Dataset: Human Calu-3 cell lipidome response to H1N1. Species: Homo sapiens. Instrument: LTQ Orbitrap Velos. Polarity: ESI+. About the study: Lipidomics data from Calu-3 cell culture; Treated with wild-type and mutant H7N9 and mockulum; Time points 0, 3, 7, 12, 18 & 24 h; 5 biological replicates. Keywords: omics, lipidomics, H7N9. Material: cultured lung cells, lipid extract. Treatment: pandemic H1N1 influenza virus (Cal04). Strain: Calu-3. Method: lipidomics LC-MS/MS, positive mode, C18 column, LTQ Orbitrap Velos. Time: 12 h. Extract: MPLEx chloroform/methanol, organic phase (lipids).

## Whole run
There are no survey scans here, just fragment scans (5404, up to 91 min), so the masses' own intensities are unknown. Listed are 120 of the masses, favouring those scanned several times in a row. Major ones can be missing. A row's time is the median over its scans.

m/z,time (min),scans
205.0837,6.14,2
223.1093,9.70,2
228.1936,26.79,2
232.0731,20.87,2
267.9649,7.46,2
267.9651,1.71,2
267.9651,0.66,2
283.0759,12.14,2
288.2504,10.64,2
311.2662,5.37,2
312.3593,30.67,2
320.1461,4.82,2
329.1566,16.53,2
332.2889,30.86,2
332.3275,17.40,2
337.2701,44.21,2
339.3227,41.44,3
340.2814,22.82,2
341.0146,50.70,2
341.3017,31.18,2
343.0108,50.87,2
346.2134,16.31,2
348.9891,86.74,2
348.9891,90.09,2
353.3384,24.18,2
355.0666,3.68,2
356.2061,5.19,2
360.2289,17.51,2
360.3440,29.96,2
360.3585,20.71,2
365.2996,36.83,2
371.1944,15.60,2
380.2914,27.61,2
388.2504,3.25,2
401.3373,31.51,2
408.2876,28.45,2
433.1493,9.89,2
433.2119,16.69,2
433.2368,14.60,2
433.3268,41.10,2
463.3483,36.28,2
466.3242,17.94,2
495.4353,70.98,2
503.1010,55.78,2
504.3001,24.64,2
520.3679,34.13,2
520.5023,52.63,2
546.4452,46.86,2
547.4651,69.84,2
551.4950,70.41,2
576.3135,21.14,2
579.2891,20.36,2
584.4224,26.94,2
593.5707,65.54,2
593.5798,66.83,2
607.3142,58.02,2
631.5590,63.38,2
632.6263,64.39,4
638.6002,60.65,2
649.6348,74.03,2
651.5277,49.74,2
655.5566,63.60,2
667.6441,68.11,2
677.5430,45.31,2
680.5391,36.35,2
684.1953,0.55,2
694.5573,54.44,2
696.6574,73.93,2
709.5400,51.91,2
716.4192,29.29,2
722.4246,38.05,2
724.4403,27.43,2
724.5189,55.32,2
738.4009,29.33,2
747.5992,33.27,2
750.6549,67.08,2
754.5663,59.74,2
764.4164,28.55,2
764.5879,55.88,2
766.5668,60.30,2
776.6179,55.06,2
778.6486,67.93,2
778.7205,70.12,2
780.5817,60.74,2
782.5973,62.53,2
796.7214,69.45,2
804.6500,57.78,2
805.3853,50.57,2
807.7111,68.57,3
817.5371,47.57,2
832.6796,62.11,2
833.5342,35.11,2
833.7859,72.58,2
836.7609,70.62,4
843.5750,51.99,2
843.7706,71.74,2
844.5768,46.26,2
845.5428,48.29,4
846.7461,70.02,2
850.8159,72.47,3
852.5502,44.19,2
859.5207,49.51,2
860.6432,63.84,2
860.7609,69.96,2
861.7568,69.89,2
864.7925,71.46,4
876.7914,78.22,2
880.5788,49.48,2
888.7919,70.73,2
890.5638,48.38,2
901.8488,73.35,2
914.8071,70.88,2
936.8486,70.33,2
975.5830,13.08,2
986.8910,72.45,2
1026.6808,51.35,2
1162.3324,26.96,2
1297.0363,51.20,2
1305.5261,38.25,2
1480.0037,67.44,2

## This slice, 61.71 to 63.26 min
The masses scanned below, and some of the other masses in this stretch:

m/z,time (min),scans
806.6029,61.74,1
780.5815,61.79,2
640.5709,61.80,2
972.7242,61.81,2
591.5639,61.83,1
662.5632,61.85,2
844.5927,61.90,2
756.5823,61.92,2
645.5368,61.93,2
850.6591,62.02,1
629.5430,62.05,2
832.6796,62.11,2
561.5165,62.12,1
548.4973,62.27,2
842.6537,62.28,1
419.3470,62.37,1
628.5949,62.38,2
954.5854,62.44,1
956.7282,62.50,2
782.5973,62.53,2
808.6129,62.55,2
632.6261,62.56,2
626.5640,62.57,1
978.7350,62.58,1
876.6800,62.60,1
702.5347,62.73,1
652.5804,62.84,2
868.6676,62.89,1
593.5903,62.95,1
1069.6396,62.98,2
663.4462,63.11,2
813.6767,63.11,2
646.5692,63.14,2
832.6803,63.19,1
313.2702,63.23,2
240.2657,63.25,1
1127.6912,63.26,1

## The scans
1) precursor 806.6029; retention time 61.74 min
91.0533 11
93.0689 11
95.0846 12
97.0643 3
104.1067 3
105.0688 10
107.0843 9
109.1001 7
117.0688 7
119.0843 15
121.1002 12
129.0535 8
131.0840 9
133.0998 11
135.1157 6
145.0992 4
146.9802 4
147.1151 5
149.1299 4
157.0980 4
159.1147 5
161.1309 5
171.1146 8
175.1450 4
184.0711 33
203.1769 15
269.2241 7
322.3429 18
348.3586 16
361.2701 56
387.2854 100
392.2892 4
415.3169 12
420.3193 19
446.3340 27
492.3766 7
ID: By mass alone: 171.1146 C13H15+, 135.1157 C10H15+, 133.0998 C10H13+, 131.0840 C10H11+, 129.0535 C6H9O3+, 121.1002 C9H13+, 119.0843 C9H11+, 117.0688 C9H9+, 109.1001 C8H13+, 107.0843 C8H11+, 105.0688 C8H9+, 95.0846 C7H11+, 93.0689 C7H9+, 91.0533 C7H7+.

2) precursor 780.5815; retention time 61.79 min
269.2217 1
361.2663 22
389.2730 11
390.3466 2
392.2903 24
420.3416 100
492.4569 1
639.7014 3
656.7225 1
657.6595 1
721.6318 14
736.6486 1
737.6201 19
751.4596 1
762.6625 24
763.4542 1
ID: Tentative composition C45H83NO7P+. (p = 0.51).
Peaks: 392.2903: C27H38NO+; 420.3416: C26H46NO3+

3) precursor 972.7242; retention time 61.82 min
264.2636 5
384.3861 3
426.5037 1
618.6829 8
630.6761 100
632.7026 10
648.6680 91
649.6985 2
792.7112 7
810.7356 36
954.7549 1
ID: The ion is C54H102NO13+. This scan alone may not settle the call.

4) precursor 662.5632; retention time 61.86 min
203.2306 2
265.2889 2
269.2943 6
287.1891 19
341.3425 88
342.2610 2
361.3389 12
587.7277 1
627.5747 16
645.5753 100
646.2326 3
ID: The ion is C41H76NO5+. This scan alone may not settle the call.

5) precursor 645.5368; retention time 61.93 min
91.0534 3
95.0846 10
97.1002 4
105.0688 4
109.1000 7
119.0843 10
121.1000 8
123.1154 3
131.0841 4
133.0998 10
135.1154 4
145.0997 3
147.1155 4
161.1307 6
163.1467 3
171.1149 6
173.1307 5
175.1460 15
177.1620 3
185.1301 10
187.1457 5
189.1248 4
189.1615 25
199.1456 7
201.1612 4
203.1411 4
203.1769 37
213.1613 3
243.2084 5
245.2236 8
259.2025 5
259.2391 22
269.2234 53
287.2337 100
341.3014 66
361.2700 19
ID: Ion C41H73O5+, likely [M+H]+ of C41H72O5; structure open. (p = 1.00). Likely class: Glycerolipids.
Peaks: 95.0846: C7H11+; 109.1000: C8H13+; 119.0843: C9H11+; 121.1000: C9H13+; 133.0998: C10H13+; 135.1154: C10H15+; 147.1155: C11H15+; 161.1307: C12H17+; 171.1149: C13H15+; 173.1307: C13H17+; 175.1460: C13H19+; 185.1301: C14H17+; 187.1457: C14H19+; 189.1615: C14H21+; 199.1456: C15H19+; 201.1612: C15H21+; 203.1411: C14H19O+; 203.1769: C15H23+; 243.2084: C18H27+; 245.2236: C18H29+; 259.2025: C18H27O+; 259.2391: C19H31+; 269.2234: C20H29+; 287.2337: C20H31O+; 341.3014: C21H41O3+; 361.2700: C23H37O3+

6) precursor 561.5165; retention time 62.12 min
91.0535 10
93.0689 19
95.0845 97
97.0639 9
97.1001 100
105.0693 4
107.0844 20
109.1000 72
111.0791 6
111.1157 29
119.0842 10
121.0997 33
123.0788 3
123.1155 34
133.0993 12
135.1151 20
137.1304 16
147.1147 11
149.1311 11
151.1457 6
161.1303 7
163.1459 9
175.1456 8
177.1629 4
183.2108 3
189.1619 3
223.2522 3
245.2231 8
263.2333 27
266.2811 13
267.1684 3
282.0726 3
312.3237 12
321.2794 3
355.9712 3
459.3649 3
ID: By mass alone: 163.1459 C12H19+, 161.1303 C12H17+, 149.1311 C11H17+, 135.1151 C10H15+, 133.0993 C10H13+, 123.1155 C9H15+, 121.0997 C9H13+, 119.0842 C9H11+, 111.1157 C8H15+, 111.0791 C7H11O+, 109.1000 C8H13+, 107.0844 C8H11+, 97.1001 C7H13+, 97.0639 C6H9O+, 95.0845 C7H11+, 93.0689 C7H9+, 91.0535 C7H7+.

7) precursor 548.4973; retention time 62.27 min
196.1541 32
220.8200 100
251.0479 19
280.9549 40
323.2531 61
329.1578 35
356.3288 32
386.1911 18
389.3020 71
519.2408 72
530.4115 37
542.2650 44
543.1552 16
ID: The ion is C35H66NO3+. This scan alone may not settle the call.

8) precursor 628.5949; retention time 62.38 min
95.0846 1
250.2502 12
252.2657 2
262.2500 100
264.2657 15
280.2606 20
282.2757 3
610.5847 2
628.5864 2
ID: Ion C42H78NO2+, likely [M+H-H2O]+ of C42H79NO3; structure open. (p = 1.00).
Peaks: 250.2502: C17H32N+; 262.2500: C18H32N+; 264.2657: C18H34N+; 280.2606: C18H34NO+

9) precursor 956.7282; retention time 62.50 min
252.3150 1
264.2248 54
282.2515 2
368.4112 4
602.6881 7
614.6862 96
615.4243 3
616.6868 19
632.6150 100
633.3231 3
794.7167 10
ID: The ion is C54H102NO12+. This scan alone may not settle the call.

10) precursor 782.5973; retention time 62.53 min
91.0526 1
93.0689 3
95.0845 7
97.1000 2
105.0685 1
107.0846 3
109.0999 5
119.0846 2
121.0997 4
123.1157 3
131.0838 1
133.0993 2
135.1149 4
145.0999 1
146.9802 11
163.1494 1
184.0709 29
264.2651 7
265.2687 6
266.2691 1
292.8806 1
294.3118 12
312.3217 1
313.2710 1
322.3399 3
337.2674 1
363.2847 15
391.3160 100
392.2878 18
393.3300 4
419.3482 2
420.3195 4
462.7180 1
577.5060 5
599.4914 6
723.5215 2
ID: The ion is C45H85NO7P+. (p = 0.97).
Peaks: 95.0845: C7H11+; 109.0999: C8H13+; 121.0997: C9H13+; 184.0709: C5H15NO4P+; 264.2651: C18H34N+; 294.3118: C20H40N+; 363.2847: C23H39O3+; 391.3160: C25H43O3+; 392.2878: C20H43NO4P+

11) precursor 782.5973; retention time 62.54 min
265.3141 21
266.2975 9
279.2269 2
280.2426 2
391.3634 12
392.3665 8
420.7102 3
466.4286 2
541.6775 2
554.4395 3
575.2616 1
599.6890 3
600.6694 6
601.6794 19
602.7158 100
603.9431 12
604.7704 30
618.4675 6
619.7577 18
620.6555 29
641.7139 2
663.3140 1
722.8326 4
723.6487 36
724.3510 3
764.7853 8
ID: The ion is C45H85NO7P+. This scan alone may not settle the call. Much of the strong signal is not assigned to this ion.

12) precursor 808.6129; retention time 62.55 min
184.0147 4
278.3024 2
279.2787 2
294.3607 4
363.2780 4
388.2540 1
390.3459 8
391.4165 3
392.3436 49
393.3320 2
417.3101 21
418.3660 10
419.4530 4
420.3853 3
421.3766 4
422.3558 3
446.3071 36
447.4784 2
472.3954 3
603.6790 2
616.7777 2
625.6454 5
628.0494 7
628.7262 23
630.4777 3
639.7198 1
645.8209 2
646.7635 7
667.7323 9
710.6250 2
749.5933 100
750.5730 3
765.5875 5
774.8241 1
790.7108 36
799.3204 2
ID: Tentative composition C47H87NO7P+. Much of the strong signal is not assigned to this ion.

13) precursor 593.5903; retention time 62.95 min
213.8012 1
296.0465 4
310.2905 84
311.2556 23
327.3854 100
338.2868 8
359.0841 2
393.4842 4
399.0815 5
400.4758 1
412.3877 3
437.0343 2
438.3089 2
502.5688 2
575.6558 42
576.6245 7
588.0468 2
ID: Tentative composition C38H77N2O2+. This scan alone may not settle the call. Much of the strong signal is not assigned to this ion.

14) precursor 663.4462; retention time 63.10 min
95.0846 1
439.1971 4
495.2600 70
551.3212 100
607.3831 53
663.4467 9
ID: Likely Tris(2,4-di-tert-butylphenyl)phosphate, CC(C)(C)c1ccc(OP(=O)(Oc2ccc(C(C)(C)C)cc2C(C)(C)C)Oc2ccc(C(C)(C)C)cc2C(C)(C)C)c(C(C)(C)C)c1 (C42H63O4P, [M+H]+). (p = 0.80). Likely class: Organic phosphoric acids and derivatives.
Peaks: 495.2600: C30H40O4P+; 551.3212: C34H48O4P+; 607.3831: C38H56O4P+; 663.4467: C42H64O4P+ precursor
Possible structures for C42H63O4P [M+H]+ (probability): 0.80 Tris(2,4-di-tert-butylphenyl)phosphate, CC(C)(C)c1ccc(OP(=O)(Oc2ccc(C(C)(C)C)cc2C(C)(C)C)Oc2ccc(C(C)(C)C)cc2C(C)(C)C)c(C(C)(C)C)c1; 0.04 tris(3,5-ditert-butylphenyl) phosphate, CC(C)(C)c1cc(OP(=O)(Oc2cc(C(C)(C)C)cc(C(C)(C)C)c2)Oc2cc(C(C)(C)C)cc(C(C)(C)C)c2)cc(C(C)(C)C)c1; 0.16 something else

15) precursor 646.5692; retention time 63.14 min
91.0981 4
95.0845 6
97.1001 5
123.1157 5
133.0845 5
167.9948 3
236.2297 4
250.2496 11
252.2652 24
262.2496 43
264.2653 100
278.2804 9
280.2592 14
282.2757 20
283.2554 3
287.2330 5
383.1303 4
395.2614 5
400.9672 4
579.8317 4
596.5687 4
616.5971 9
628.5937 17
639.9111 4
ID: Tentative composition C41H76NO4+. (p = 0.64).
Peaks: 95.0845: C7H11+; 97.1001: C7H13+; 123.1157: C9H15+; 250.2496: C17H32N+; 252.2652: C17H34N+; 262.2496: C18H32N+; 264.2653: C18H34N+; 278.2804: C19H36N+; 282.2757: C18H36NO+; 287.2330: C20H31O+
Possible structures for C41H75NO4 [M+H]+ (probability): 0.13 CCCCCCCCCCCCCC=CC(O)C(CO)NC(=O)CCCCCCCCCCCCc1oc(CCCCC)cc1C (in silico); 0.87 something else

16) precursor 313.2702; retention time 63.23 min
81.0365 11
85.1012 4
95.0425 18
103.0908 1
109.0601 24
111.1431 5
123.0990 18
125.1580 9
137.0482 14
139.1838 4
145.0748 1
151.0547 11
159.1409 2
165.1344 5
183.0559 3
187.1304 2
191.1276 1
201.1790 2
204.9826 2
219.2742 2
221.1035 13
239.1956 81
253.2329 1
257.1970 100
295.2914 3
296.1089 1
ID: The ion is C19H37O3+. This scan alone may not settle the call. Much of the strong signal is not assigned to this ion.

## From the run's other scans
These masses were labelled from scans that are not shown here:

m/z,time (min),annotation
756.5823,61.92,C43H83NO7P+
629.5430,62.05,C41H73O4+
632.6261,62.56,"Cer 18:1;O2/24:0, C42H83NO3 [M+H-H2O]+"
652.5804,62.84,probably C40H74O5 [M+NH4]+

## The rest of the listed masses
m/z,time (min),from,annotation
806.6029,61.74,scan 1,unlabelled
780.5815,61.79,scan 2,tentatively C45H83NO7P+
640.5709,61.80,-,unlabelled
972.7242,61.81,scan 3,probably C54H102NO13+
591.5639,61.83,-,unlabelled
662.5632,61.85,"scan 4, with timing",probably [M+NH4]+ of the molecule that gives 645.5368 (C41H72O5)
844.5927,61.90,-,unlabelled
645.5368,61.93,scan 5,probably C41H72O5 [M+H]+
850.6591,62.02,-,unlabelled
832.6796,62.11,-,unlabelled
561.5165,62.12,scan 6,unlabelled
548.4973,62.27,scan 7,probably C35H66NO3+
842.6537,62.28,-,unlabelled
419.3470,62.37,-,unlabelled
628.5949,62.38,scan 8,probably C42H79NO3 [M+H-H2O]+
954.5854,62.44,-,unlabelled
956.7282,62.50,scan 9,probably C54H102NO12+
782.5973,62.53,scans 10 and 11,C45H85NO7P+
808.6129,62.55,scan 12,tentatively C47H87NO7P+ (the spectrum may be mixed)
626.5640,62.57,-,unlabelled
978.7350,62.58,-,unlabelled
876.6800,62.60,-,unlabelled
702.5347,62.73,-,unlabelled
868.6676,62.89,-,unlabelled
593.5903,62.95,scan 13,tentatively C38H77N2O2+ (the spectrum may be mixed)
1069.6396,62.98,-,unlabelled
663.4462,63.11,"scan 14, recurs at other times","likely Tris(2,4-di-tert-butylphenyl)phosphate, C42H63O4P [M+H]+, usually a lab contaminant (perhaps background, or a peak's tail)"
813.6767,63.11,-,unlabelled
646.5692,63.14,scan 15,tentatively C41H76NO4+
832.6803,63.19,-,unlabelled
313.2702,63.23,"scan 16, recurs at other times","probably C19H37O3+ (the spectrum may be mixed) (perhaps background, or a peak's tail)"
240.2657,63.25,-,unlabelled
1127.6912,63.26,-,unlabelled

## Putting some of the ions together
- At 61.93 min, 2 masses probably come from one molecule, C41H72O5: 645.5368 [M+H]+ and 662.5632 [M+NH4]+.